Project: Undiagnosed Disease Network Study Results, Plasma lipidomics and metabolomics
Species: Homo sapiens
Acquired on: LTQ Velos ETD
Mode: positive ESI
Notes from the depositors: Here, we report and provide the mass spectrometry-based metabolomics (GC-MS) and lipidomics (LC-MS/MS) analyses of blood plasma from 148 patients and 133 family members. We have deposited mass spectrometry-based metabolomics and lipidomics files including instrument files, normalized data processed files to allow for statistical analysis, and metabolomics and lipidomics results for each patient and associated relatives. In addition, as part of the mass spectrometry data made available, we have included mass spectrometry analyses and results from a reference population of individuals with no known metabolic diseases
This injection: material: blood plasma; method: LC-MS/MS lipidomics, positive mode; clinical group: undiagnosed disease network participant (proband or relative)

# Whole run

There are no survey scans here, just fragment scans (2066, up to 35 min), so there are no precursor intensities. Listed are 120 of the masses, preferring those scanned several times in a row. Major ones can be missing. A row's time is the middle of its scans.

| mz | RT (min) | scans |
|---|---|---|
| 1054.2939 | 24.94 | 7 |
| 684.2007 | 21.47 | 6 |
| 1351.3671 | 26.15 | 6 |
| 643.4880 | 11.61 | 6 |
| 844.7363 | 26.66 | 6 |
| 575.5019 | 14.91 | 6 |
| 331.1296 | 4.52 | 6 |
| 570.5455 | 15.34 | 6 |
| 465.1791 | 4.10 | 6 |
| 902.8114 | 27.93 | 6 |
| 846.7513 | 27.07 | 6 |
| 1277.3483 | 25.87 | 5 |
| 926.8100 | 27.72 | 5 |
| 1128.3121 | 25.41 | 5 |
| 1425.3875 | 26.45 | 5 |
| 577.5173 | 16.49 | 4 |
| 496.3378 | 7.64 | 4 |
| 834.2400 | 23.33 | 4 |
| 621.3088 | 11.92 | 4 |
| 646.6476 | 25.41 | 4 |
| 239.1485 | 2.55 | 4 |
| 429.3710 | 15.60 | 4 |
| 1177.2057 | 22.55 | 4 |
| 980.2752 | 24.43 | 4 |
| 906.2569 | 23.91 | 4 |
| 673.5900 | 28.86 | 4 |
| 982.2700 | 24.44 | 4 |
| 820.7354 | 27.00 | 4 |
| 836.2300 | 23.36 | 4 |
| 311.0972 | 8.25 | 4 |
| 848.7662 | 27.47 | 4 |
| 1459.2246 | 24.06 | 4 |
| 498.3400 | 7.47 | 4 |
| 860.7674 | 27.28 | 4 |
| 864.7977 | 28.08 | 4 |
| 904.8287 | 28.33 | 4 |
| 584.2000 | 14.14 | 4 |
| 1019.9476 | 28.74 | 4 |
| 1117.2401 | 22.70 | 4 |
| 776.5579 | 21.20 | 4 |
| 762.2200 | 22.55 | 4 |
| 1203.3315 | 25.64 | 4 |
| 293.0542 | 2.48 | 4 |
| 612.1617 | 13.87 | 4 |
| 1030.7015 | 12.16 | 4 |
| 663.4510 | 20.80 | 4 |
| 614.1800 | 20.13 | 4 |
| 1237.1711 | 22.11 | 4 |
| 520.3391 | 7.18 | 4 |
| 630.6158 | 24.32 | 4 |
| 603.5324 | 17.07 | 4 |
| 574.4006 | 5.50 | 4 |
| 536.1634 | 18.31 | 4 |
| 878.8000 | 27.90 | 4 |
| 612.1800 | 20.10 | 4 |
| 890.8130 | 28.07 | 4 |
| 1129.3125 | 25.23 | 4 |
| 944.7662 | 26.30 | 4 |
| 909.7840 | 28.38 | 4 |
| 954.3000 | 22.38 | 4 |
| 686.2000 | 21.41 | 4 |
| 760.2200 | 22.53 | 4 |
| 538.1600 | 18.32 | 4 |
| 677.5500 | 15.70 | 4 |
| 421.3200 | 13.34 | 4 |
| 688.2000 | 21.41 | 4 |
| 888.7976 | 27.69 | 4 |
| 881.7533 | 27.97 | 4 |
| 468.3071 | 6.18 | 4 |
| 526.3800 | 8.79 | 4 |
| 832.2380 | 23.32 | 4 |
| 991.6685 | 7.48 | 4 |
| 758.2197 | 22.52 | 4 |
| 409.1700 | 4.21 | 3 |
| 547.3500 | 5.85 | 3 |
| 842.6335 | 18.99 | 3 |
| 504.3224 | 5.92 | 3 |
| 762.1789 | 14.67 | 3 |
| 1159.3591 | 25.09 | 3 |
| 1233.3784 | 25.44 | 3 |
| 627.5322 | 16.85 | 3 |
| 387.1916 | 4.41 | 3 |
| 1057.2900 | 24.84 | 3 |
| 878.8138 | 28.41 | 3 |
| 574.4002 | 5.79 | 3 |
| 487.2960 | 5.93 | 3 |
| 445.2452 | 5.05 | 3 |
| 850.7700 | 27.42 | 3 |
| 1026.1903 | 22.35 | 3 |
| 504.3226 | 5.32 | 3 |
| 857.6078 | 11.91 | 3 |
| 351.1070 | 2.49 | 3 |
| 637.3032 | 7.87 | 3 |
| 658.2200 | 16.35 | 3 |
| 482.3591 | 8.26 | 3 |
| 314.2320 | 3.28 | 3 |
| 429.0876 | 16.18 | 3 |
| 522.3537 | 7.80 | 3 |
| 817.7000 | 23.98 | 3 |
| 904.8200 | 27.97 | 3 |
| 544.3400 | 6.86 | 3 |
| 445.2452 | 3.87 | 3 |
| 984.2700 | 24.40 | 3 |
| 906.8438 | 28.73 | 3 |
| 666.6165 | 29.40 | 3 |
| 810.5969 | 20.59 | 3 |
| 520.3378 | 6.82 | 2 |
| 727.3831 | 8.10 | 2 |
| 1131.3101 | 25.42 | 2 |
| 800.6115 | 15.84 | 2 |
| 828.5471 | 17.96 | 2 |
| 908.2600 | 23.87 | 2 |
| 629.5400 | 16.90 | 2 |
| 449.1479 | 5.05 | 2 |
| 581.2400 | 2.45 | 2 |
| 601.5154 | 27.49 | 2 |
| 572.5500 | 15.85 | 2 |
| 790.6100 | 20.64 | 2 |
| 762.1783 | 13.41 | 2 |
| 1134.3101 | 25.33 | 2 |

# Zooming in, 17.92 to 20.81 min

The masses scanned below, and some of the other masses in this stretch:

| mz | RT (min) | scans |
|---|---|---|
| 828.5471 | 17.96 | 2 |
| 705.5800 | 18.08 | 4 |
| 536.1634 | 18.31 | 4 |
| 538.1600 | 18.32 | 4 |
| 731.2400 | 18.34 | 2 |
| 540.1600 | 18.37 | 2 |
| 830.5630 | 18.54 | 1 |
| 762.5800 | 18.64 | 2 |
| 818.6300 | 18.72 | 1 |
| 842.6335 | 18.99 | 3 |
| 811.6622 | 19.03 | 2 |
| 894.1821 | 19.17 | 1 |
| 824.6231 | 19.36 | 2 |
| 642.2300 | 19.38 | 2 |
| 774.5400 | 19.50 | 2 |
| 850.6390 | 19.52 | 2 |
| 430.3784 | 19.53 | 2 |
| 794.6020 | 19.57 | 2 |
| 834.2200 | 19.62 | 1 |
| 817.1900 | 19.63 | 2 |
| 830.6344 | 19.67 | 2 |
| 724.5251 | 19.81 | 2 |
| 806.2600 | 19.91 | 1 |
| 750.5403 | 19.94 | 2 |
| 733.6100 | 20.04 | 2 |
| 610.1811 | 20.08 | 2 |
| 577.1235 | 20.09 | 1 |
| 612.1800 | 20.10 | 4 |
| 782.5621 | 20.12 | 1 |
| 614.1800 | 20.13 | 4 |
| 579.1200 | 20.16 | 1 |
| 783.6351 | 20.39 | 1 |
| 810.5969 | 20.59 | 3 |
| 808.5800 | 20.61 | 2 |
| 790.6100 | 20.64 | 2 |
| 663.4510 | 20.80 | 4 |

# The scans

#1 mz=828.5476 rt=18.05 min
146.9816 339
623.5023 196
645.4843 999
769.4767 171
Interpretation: Ion C46H80NNaO8P+, likely [M+Na]+ of C46H80NO8P; structure open. Estimated probability 0.98.
Peak formulas, by exact mass:
- 146.9816 = C2H5NaO4P+
- 769.4767 = C43H71NaO8P+ (C3H9N lost)

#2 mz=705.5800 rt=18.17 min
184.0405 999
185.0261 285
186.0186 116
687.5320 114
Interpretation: Ion formula probably C40H82O7P+. This scan alone may not settle the call. Much of the strong signal is not assigned to this ion.

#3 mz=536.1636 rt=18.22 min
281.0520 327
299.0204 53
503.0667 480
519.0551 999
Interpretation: Reads as siloxane background ion. This scan alone may not settle the call. Estimated probability 0.93.

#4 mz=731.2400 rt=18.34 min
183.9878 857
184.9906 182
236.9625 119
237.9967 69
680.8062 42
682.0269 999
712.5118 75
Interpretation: Ion formula probably C36H45BrN4NaO6+.

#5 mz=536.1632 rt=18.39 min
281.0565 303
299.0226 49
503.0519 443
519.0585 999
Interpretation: Reads as siloxane background ion. This scan alone may not settle the call. Estimated probability 0.93.

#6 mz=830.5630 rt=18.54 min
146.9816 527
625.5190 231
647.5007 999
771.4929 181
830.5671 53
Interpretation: Ion C46H82NNaO8P+, likely [M+Na]+ of C46H82NO8P; structure open. Estimated probability 0.78.
Peak formulas, by exact mass:
- 146.9816 = C2H5NaO4P+
- 625.5190 = C41H69O4+
- 771.4929 = C43H73NaO8P+ (C3H9N lost)
- 830.5671 = C46H82NNaO8P+ (precursor)

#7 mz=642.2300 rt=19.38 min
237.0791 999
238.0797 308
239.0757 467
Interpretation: Formula candidates: C28H40N3O12S+ 0.24.

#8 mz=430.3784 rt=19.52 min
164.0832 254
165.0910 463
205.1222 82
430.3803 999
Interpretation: Not annotated.

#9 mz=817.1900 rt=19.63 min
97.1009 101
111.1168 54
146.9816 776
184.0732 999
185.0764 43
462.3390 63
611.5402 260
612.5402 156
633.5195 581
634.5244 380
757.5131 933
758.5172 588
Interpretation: Fragments with one fitting formula: 111.1168 C8H15+, 97.1009 C7H13+.

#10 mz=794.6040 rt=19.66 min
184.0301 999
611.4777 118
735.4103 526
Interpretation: Ion formula probably C46H85NO7P+. This scan alone may not settle the call. Estimated probability 0.71.
Peak formulas, by exact mass:
- 611.4777 = C36H68O5P+

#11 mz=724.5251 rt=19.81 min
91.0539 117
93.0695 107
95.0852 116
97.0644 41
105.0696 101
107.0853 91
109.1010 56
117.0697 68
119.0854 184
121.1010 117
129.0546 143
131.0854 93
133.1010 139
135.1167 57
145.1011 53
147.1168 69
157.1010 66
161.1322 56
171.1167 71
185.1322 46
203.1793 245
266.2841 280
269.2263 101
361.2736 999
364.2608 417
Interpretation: The ion is C41H75NO7P+. Estimated probability 1.00. Class: Glycerophospholipids.
Peak formulas, by exact mass:
- 91.0539 = C7H7+
- 93.0695 = C7H9+
- 95.0852 = C7H11+
- 97.0644 = C6H9O+
- 105.0696 = C8H9+
- 107.0853 = C8H11+
- 109.1010 = C8H13+
- 117.0697 = C9H9+
- 119.0854 = C9H11+
- 121.1010 = C9H13+
- 129.0546 = C6H9O3+
- 131.0854 = C10H11+
- 133.1010 = C10H13+
- 135.1167 = C10H15+
- 145.1011 = C11H13+
- 147.1168 = C11H15+
- 157.1010 = C12H13+
- 161.1322 = C12H17+
- 171.1167 = C13H15+
- 185.1322 = C14H17+
- 203.1793 = C15H23+
- 266.2841 = C18H36N+
- 269.2263 = C20H29+
- 361.2736 = C23H37O3+
- 364.2608 = C18H39NO4P+

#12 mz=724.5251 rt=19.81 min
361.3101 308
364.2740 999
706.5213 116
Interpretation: The ion is C41H75NO7P+. This scan alone may not settle the call. Estimated probability 0.98.
Peak formulas, by exact mass:
- 361.3101 = C24H41O2+

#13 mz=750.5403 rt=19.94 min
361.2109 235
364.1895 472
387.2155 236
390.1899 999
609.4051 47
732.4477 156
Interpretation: The ion is C43H77NO7P+. This scan alone may not settle the call.

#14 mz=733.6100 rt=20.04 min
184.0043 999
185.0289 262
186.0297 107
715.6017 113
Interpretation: Ion formula probably C41H84N2O6P+. What was isolated is the M+2 isotope of that ion.

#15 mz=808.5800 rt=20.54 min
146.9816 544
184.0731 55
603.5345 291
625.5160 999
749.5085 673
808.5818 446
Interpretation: Ion formula probably C44H84NNaO8P+. Estimated probability 0.64.
Peak formulas, by exact mass:
- 146.9816 = C2H5NaO4P+
- 603.5345 = C39H71O4+
- 749.5085 = C41H75NaO8P+ (C3H9N lost)
- 808.5818 = C44H84NNaO8P+ (precursor)

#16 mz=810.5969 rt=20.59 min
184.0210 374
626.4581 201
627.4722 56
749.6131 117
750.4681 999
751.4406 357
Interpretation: Ion formula probably C46H85NO8P+. Much of the strong signal is not assigned to this ion.

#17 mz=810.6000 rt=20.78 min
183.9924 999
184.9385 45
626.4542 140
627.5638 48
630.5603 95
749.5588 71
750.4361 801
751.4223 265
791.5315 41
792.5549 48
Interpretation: Lipid PC 38:4 (C46H84NO8P, [M+H]+); chains and positions are not fixed. Estimated probability 0.91.
Peak formulas, by exact mass:
- 183.9924 = C7H5O4P+•
- 626.4542 = C35H65NO6P+

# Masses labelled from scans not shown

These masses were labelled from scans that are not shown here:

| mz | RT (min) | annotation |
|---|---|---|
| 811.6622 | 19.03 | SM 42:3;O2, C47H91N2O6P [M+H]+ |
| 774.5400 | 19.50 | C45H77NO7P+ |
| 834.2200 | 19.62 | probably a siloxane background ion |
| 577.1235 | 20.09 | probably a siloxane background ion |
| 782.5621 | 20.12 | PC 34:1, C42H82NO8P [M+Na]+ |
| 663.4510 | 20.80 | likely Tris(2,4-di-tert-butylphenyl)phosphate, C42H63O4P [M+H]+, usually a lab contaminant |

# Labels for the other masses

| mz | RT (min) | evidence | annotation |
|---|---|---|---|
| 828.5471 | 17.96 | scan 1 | probably C46H80NO8P [M+Na]+ |
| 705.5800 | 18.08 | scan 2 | tentatively C40H82O7P+ (the spectrum may be mixed) |
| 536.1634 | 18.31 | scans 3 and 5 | probably a siloxane background ion |
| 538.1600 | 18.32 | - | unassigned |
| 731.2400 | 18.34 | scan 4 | tentatively C36H45BrN4NaO6+ |
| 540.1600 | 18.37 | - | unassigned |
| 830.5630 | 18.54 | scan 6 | probably C46H82NO8P [M+Na]+ |
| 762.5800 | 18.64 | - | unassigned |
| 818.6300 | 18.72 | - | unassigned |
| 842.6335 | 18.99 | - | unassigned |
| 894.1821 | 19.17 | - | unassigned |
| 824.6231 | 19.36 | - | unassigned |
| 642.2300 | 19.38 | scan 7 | unassigned |
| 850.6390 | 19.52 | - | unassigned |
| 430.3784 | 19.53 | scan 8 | unassigned |
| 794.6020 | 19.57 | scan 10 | tentatively C46H85NO7P+ |
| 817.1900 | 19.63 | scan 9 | unassigned |
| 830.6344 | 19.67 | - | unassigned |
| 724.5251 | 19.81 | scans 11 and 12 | C41H75NO7P+ |
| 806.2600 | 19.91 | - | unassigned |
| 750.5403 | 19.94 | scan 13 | probably C43H77NO7P+ |
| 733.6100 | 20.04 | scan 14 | perhaps an isotope peak of C41H84N2O6P+ |
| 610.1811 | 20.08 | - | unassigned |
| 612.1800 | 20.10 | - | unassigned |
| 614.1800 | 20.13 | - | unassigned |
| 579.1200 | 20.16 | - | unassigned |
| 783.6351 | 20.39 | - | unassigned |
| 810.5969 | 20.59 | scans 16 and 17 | PC 38:4, C46H84NO8P [M+H]+ |
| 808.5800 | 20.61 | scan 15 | tentatively C44H84NNaO8P+ |
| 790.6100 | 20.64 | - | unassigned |